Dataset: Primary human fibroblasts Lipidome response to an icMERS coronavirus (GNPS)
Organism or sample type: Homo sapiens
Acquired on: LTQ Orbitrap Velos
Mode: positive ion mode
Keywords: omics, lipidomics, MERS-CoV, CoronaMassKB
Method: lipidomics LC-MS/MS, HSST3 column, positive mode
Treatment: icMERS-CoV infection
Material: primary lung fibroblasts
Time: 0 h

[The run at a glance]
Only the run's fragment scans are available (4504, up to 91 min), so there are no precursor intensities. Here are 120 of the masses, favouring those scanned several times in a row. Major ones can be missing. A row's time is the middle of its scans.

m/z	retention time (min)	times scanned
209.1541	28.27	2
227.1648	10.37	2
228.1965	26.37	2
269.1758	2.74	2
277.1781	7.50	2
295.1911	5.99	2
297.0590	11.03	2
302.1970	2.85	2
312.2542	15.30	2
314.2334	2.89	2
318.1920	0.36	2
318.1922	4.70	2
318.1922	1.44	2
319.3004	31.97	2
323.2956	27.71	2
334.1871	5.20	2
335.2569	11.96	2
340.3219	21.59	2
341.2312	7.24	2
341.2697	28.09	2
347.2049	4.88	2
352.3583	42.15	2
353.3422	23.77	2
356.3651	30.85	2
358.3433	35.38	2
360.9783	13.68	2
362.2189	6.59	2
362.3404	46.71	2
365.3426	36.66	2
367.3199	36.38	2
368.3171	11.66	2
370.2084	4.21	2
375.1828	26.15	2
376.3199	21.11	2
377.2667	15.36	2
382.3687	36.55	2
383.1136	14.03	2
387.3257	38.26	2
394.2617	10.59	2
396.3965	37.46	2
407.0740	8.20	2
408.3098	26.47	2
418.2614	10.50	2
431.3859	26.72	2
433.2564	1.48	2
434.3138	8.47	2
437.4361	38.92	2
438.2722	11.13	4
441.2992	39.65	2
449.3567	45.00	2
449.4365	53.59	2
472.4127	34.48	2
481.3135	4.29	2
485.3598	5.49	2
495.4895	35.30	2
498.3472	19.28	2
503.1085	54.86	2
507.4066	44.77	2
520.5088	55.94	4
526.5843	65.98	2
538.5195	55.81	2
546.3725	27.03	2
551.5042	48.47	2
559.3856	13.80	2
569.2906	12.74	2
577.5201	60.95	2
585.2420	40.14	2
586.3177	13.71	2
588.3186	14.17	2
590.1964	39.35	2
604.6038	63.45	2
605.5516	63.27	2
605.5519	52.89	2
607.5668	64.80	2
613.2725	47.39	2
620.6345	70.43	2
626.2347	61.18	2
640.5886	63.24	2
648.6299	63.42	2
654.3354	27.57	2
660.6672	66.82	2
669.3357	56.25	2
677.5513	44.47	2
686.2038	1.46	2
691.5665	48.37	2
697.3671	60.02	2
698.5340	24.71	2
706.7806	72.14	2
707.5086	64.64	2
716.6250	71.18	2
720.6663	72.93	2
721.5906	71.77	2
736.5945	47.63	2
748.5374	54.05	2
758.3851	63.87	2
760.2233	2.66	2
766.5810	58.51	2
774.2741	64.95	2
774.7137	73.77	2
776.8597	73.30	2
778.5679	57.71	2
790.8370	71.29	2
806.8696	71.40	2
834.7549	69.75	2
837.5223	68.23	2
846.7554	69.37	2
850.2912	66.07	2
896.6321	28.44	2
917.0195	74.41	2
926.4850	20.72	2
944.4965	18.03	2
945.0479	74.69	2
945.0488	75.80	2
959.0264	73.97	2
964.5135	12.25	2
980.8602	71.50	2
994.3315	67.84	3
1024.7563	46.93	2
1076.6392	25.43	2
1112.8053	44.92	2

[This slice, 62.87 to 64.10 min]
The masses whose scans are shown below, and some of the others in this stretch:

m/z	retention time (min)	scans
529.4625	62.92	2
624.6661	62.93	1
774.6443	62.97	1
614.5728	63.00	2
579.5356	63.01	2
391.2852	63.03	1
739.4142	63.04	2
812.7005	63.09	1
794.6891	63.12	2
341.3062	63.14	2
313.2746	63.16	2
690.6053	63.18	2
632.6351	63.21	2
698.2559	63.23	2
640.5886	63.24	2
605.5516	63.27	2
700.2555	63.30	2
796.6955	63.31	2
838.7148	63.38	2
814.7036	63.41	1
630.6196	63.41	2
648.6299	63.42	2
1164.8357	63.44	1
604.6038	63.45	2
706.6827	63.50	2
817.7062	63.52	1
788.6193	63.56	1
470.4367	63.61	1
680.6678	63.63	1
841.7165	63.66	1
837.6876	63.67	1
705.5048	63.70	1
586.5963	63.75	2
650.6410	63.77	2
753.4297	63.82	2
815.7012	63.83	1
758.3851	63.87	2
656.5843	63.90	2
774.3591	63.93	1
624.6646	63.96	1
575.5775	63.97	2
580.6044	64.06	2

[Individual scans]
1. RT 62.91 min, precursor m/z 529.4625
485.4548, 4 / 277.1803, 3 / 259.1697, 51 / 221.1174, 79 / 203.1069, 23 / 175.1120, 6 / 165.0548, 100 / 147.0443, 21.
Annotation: Likely formula C35H60O3 ([M+H]+, ion C35H61O3+). Estimated probability 0.99.
Ranked candidates for C35H60O3 [M+H]+: CCCCCCCCCCCCCCCCCCOC(=O)C=Cc1cc(C(C)(C)C)c(O)c(C(C)(C)C)c1: 53%; something else: 47%
Peak assignments: 147.0443 = C9H7O2+; 165.0548 = C9H9O3+; 175.1120 = C12H15O+; 203.1069 = C13H15O2+; 221.1174 = C13H17O3+; 259.1697 = C17H23O2+

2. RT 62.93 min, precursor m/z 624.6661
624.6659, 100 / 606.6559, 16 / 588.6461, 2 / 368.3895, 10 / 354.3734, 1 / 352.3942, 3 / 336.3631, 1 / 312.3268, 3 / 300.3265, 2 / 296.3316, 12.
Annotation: Likely formula C41H85NO2 ([M+H]+, ion C41H86NO2+). Estimated probability 0.90.
Peak assignments: 296.3316 = C20H42N+; 300.3265 = C19H42NO+; 312.3268 = C20H42NO+; 352.3942 = C24H50N+; 354.3734 = C23H48NO+; 368.3895 = C24H50NO+; 588.6461 = C41H82N+ loss of 2 H2O; 606.6559 = C41H84NO+ loss of H2O; 624.6659 = C41H86NO2+ (precursor)

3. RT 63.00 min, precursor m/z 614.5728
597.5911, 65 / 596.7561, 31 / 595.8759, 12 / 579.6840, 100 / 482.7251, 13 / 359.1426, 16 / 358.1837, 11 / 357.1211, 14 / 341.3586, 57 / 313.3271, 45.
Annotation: Tentative composition C37H76NO5+. A better scan would help confirm this. Some main peaks are unassigned, so the spectrum may be mixed.

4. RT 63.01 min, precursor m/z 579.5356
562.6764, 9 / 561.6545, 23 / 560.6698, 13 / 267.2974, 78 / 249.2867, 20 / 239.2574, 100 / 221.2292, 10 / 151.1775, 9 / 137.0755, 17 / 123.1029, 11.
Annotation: Ion formula C37H71O4+; adduct and structure open. A better scan would help confirm this.

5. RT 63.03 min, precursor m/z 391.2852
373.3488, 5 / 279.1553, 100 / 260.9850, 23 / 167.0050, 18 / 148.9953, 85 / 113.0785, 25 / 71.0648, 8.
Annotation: Tentative composition C24H39O4+. A better scan would help confirm this. Some main peaks are unassigned, so the spectrum may be mixed.

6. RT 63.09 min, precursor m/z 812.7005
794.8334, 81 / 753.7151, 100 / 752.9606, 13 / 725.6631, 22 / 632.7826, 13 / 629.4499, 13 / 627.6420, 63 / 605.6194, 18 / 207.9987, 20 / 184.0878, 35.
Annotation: Tentative composition C48H94NO8+. Some main peaks are unassigned, so the spectrum may be mixed.

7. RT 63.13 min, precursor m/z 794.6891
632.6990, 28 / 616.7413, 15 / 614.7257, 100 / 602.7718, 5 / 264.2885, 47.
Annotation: Ion formula C48H92NO7+; adduct and structure open. A better scan would help confirm this. Some main peaks are unassigned, so the spectrum may be mixed.

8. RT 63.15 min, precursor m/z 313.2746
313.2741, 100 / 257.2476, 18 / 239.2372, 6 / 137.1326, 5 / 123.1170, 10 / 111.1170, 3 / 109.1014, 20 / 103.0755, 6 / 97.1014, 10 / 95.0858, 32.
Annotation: Ion formula C19H37O3+; adduct and structure open. Estimated probability 1.00.
Peak assignments: 95.0858 = C7H11+; 97.1014 = C7H13+; 103.0755 = C5H11O2+; 109.1014 = C8H13+; 111.1170 = C8H15+; 123.1170 = C9H15+; 137.1326 = C10H17+; 239.2372 = C16H31O+ loss of C3H6O2; 257.2476 = C16H33O2+ loss of C3H4O; 313.2741 = C19H37O3+ (precursor)

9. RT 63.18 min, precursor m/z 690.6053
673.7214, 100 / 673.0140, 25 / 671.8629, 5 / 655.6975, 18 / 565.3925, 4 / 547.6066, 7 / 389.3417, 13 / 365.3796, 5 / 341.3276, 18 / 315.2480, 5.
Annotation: Ion formula C43H80NO5+; adduct and structure open. A better scan would help confirm this. Some main peaks are unassigned, so the spectrum may be mixed.

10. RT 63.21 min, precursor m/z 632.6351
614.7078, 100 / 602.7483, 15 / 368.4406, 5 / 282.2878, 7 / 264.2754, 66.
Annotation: Ion formula C42H82NO2+; adduct and structure open. A better scan would help confirm this. Some main peaks are unassigned, so the spectrum may be mixed.

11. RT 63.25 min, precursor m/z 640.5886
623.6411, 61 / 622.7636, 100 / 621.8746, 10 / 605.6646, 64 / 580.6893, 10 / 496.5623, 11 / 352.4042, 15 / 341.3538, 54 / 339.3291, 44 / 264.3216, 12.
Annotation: Tentative composition C39H78NO5+. Some main peaks are unassigned, so the spectrum may be mixed.

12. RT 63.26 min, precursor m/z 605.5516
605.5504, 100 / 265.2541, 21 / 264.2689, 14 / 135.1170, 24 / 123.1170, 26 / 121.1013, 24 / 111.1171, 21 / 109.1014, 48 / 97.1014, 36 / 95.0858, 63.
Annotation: Ion formula C39H73O4+; adduct and structure open. Estimated probability 1.00. Likely class: Glycerolipids.
Peak assignments: 95.0858 = C7H11+; 97.1014 = C7H13+; 109.1014 = C8H13+; 111.1171 = C8H15+; 121.1013 = C9H13+; 123.1170 = C9H15+; 135.1170 = C10H15+; 265.2541 = C18H33O+; 605.5504 = C39H73O4+ (precursor)

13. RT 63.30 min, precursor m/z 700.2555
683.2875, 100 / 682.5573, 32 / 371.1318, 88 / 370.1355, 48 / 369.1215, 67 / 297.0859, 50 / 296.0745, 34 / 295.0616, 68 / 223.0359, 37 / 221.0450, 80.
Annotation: Likely siloxane background ion. A better scan would help confirm this. Estimated probability 0.93.

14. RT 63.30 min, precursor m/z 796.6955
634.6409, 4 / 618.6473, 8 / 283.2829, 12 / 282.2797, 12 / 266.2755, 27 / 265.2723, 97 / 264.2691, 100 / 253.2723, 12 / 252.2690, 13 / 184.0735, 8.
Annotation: Tentative composition C48H92NO7+. The selected precursor is its M+2 isotope peak.

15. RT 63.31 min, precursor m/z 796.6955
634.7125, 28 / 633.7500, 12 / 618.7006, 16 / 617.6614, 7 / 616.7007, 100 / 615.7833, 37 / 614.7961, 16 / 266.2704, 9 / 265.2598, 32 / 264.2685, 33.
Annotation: Tentative composition C48H92NO7+. The selected precursor is its M+2 isotope peak.

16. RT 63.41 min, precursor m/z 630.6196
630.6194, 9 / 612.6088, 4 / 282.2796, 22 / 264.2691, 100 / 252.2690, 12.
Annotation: Ion formula C42H80NO2+; adduct and structure open. Estimated probability 1.00. Likely class: Sphingolipids.
Peak assignments: 252.2690 = C17H34N+; 264.2691 = C18H34N+; 282.2796 = C18H36NO+; 612.6088 = C42H78NO+ loss of H2O; 630.6194 = C42H80NO2+ (precursor)

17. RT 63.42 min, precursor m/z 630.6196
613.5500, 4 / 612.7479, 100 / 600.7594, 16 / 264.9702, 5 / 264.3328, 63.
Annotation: Ion formula C42H80NO2+; adduct and structure open. A better scan would help confirm this. Some main peaks are unassigned, so the spectrum may be mixed.

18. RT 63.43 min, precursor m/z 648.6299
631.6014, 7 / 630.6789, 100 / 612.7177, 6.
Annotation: Tentative composition C42H82NO3+. Some main peaks are unassigned, so the spectrum may be mixed.

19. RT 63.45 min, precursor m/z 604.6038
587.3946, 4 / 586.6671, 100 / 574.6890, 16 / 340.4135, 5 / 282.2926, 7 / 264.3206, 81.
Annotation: Ion formula C40H78NO2+; adduct and structure open. A better scan would help confirm this. Some main peaks are unassigned, so the spectrum may be mixed.

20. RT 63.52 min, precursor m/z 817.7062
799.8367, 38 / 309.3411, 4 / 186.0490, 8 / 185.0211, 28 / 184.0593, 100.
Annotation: Tentative composition C47H96N2O6P+. The selected precursor is its M+2 isotope peak.

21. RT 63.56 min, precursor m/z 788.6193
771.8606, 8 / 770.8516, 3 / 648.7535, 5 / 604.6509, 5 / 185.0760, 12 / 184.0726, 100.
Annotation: PC 36:1, C44H86NO8P, [M+H]+; phosphatidylcholine by its class-specific fragments.
Peak assignments: 184.0726 = C5H15NO4P+

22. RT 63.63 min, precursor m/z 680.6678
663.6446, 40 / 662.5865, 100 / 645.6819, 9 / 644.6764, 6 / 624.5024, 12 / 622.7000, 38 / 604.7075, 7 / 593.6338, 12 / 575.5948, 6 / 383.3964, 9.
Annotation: Likely inorganic or metal-containing ion. Estimated probability 0.65.

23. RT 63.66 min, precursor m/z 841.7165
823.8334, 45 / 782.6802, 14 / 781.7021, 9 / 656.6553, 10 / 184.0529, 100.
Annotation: [M+H]+ of SM 44:2;O2, C49H97N2O6P. A better scan would help confirm this. Estimated probability 0.90.
Peak assignments: 782.6802 = C47H93NO5P+ loss of C2H5NO

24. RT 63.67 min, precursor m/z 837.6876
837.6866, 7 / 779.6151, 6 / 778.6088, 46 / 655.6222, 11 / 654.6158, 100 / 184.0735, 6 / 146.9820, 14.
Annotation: Likely formula C47H95N2O6P ([M+Na]+, ion C47H95N2NaO6P+). Estimated probability 0.99.
Peak assignments: 146.9820 = C2H5NaO4P+; 778.6088 = C44H86NNaO6P+ loss of C3H9N; 837.6866 = C47H95N2NaO6P+ (precursor)

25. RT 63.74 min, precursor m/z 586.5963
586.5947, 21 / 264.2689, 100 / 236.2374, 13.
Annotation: Likely formula C40H79NO3 ([M+H-2H2O]+, ion C40H76NO+). Estimated probability 0.86.
Peak assignments: 236.2374 = C16H30N+; 264.2689 = C18H34N+; 586.5947 = C40H76NO+ (precursor)

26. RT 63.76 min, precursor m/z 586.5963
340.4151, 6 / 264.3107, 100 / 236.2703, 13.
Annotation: Tentative composition C40H76NO+. A better scan would help confirm this. Some main peaks are unassigned, so the spectrum may be mixed.

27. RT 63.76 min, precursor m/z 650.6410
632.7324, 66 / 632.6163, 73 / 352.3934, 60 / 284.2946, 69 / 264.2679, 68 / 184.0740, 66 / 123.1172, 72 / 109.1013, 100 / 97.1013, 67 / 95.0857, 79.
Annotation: Small ions: 123.1172 C9H15+, 109.1013 C8H13+, 97.1013 C7H13+, 95.0857 C7H11+.

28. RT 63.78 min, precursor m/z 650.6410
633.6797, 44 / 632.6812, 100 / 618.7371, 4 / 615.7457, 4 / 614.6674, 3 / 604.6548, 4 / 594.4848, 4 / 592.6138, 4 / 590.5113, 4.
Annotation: Likely inorganic or metal-containing ion. A better scan would help confirm this. Estimated probability 0.52.

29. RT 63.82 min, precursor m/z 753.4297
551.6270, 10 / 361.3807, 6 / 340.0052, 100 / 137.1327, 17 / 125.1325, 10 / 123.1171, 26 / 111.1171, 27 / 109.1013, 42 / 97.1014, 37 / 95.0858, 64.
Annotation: Small ions: 137.1327 C10H17+, 125.1325 C9H17+, 123.1171 C9H15+, 111.1171 C8H15+, 109.1013 C8H13+, 97.1014 C7H13+, 95.0858 C7H11+.

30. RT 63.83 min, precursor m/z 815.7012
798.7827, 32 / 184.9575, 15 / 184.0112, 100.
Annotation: Ion formula C47H96N2O6P+; adduct and structure open.

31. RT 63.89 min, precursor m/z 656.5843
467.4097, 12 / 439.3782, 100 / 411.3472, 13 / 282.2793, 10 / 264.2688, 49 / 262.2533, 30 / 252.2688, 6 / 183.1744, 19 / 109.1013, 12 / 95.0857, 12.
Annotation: Ion formula C39H78NO6+; adduct and structure open. Estimated probability 1.00.
Peak assignments: 95.0857 = C7H11+; 109.1013 = C8H13+; 183.1744 = C12H23O+; 252.2688 = C17H34N+; 262.2533 = C18H32N+; 264.2688 = C18H34N+; 282.2793 = C18H36NO+; 411.3472 = C25H47O4+; 439.3782 = C27H51O4+; 467.4097 = C29H55O4+

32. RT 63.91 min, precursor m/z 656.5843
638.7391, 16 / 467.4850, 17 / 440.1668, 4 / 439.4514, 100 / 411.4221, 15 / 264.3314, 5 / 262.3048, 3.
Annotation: Tentative composition C39H78NO6+. Estimated probability 0.69.
Peak assignments: 411.4221 = C27H55O2+; 439.4514 = C29H59O2+; 467.4850 = C31H63O2+

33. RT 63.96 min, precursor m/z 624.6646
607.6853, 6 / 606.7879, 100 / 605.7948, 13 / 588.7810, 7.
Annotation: Likely inorganic or metal-containing ion. Estimated probability 0.80.

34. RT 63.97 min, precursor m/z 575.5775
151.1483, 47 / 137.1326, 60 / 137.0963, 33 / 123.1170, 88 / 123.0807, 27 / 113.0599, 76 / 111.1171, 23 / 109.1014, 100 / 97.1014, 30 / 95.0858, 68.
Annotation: Tentative composition C39H75O2+. Estimated probability 0.56.
Peak assignments: 95.0858 = C7H11+; 97.1014 = C7H13+; 109.1014 = C8H13+; 111.1171 = C8H15+; 113.0599 = C6H9O2+; 123.0807 = C8H11O+; 123.1170 = C9H15+; 137.0963 = C9H13O+; 137.1326 = C10H17+; 151.1483 = C11H19+

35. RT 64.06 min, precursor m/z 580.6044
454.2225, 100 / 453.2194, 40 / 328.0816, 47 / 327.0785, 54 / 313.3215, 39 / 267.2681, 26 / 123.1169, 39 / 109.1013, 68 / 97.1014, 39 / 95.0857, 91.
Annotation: Likely formula C38H77NO2 ([M+H]+, ion C38H78NO2+). A better scan would help confirm this. Estimated probability 0.75.
Peak assignments: 95.0857 = C7H11+; 97.1014 = C7H13+; 109.1013 = C8H13+; 123.1169 = C9H15+; 267.2681 = C18H35O+

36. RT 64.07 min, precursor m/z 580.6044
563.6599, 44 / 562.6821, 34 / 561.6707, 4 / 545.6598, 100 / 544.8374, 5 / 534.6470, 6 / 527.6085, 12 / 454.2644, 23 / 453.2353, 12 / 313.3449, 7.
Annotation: Tentative composition C38H78NO2+. A better scan would help confirm this. Some main peaks are unassigned, so the spectrum may be mixed.

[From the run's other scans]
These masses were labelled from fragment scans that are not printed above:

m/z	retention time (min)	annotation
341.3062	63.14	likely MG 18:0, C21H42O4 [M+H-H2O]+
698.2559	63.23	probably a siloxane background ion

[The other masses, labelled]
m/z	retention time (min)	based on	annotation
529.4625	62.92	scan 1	probably C35H60O3 [M+H]+
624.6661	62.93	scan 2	probably C41H85NO2 [M+H]+
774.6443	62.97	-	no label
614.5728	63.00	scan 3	tentatively C37H76NO5+ (the spectrum may be mixed)
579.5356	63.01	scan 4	probably C37H71O4+
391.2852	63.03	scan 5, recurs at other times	tentatively C24H39O4+ (the spectrum may be mixed) (perhaps background, or a peak's tail)
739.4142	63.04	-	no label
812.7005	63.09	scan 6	tentatively C48H94NO8+ (the spectrum may be mixed)
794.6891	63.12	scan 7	probably C48H92NO7+ (the spectrum may be mixed)
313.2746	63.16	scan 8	C19H37O3+
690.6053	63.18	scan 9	probably C43H80NO5+ (the spectrum may be mixed)
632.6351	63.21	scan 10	probably C42H82NO2+ (the spectrum may be mixed)
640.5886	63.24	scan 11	tentatively C39H78NO5+ (the spectrum may be mixed)
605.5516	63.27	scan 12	C39H73O4+
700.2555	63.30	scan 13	probably a siloxane background ion
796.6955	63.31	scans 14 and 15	perhaps an isotope peak of C48H92NO7+
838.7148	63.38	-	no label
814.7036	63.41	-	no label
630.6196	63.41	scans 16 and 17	C42H80NO2+
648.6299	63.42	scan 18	tentatively C42H82NO3+ (the spectrum may be mixed)
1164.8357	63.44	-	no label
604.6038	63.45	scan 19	probably C40H78NO2+ (the spectrum may be mixed)
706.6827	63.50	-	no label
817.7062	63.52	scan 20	perhaps an isotope peak of C47H96N2O6P+
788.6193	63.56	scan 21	PC 36:1, C44H86NO8P [M+H]+
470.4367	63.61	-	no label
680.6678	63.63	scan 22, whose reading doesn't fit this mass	no label
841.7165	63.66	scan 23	likely SM 44:2;O2, C49H97N2O6P [M+H]+
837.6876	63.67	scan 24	probably C47H95N2O6P [M+Na]+
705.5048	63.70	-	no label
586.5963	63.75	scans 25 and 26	probably C40H79NO3 [M+H-2H2O]+
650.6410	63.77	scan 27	no label
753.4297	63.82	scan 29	no label
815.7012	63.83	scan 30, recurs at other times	probably C47H96N2O6P+ (perhaps background, or a peak's tail)
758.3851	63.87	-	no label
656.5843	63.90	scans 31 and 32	C39H78NO6+
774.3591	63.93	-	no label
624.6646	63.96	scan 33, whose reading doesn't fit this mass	no label
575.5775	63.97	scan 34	tentatively C39H75O2+
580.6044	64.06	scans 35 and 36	probably C38H77NO2 [M+H]+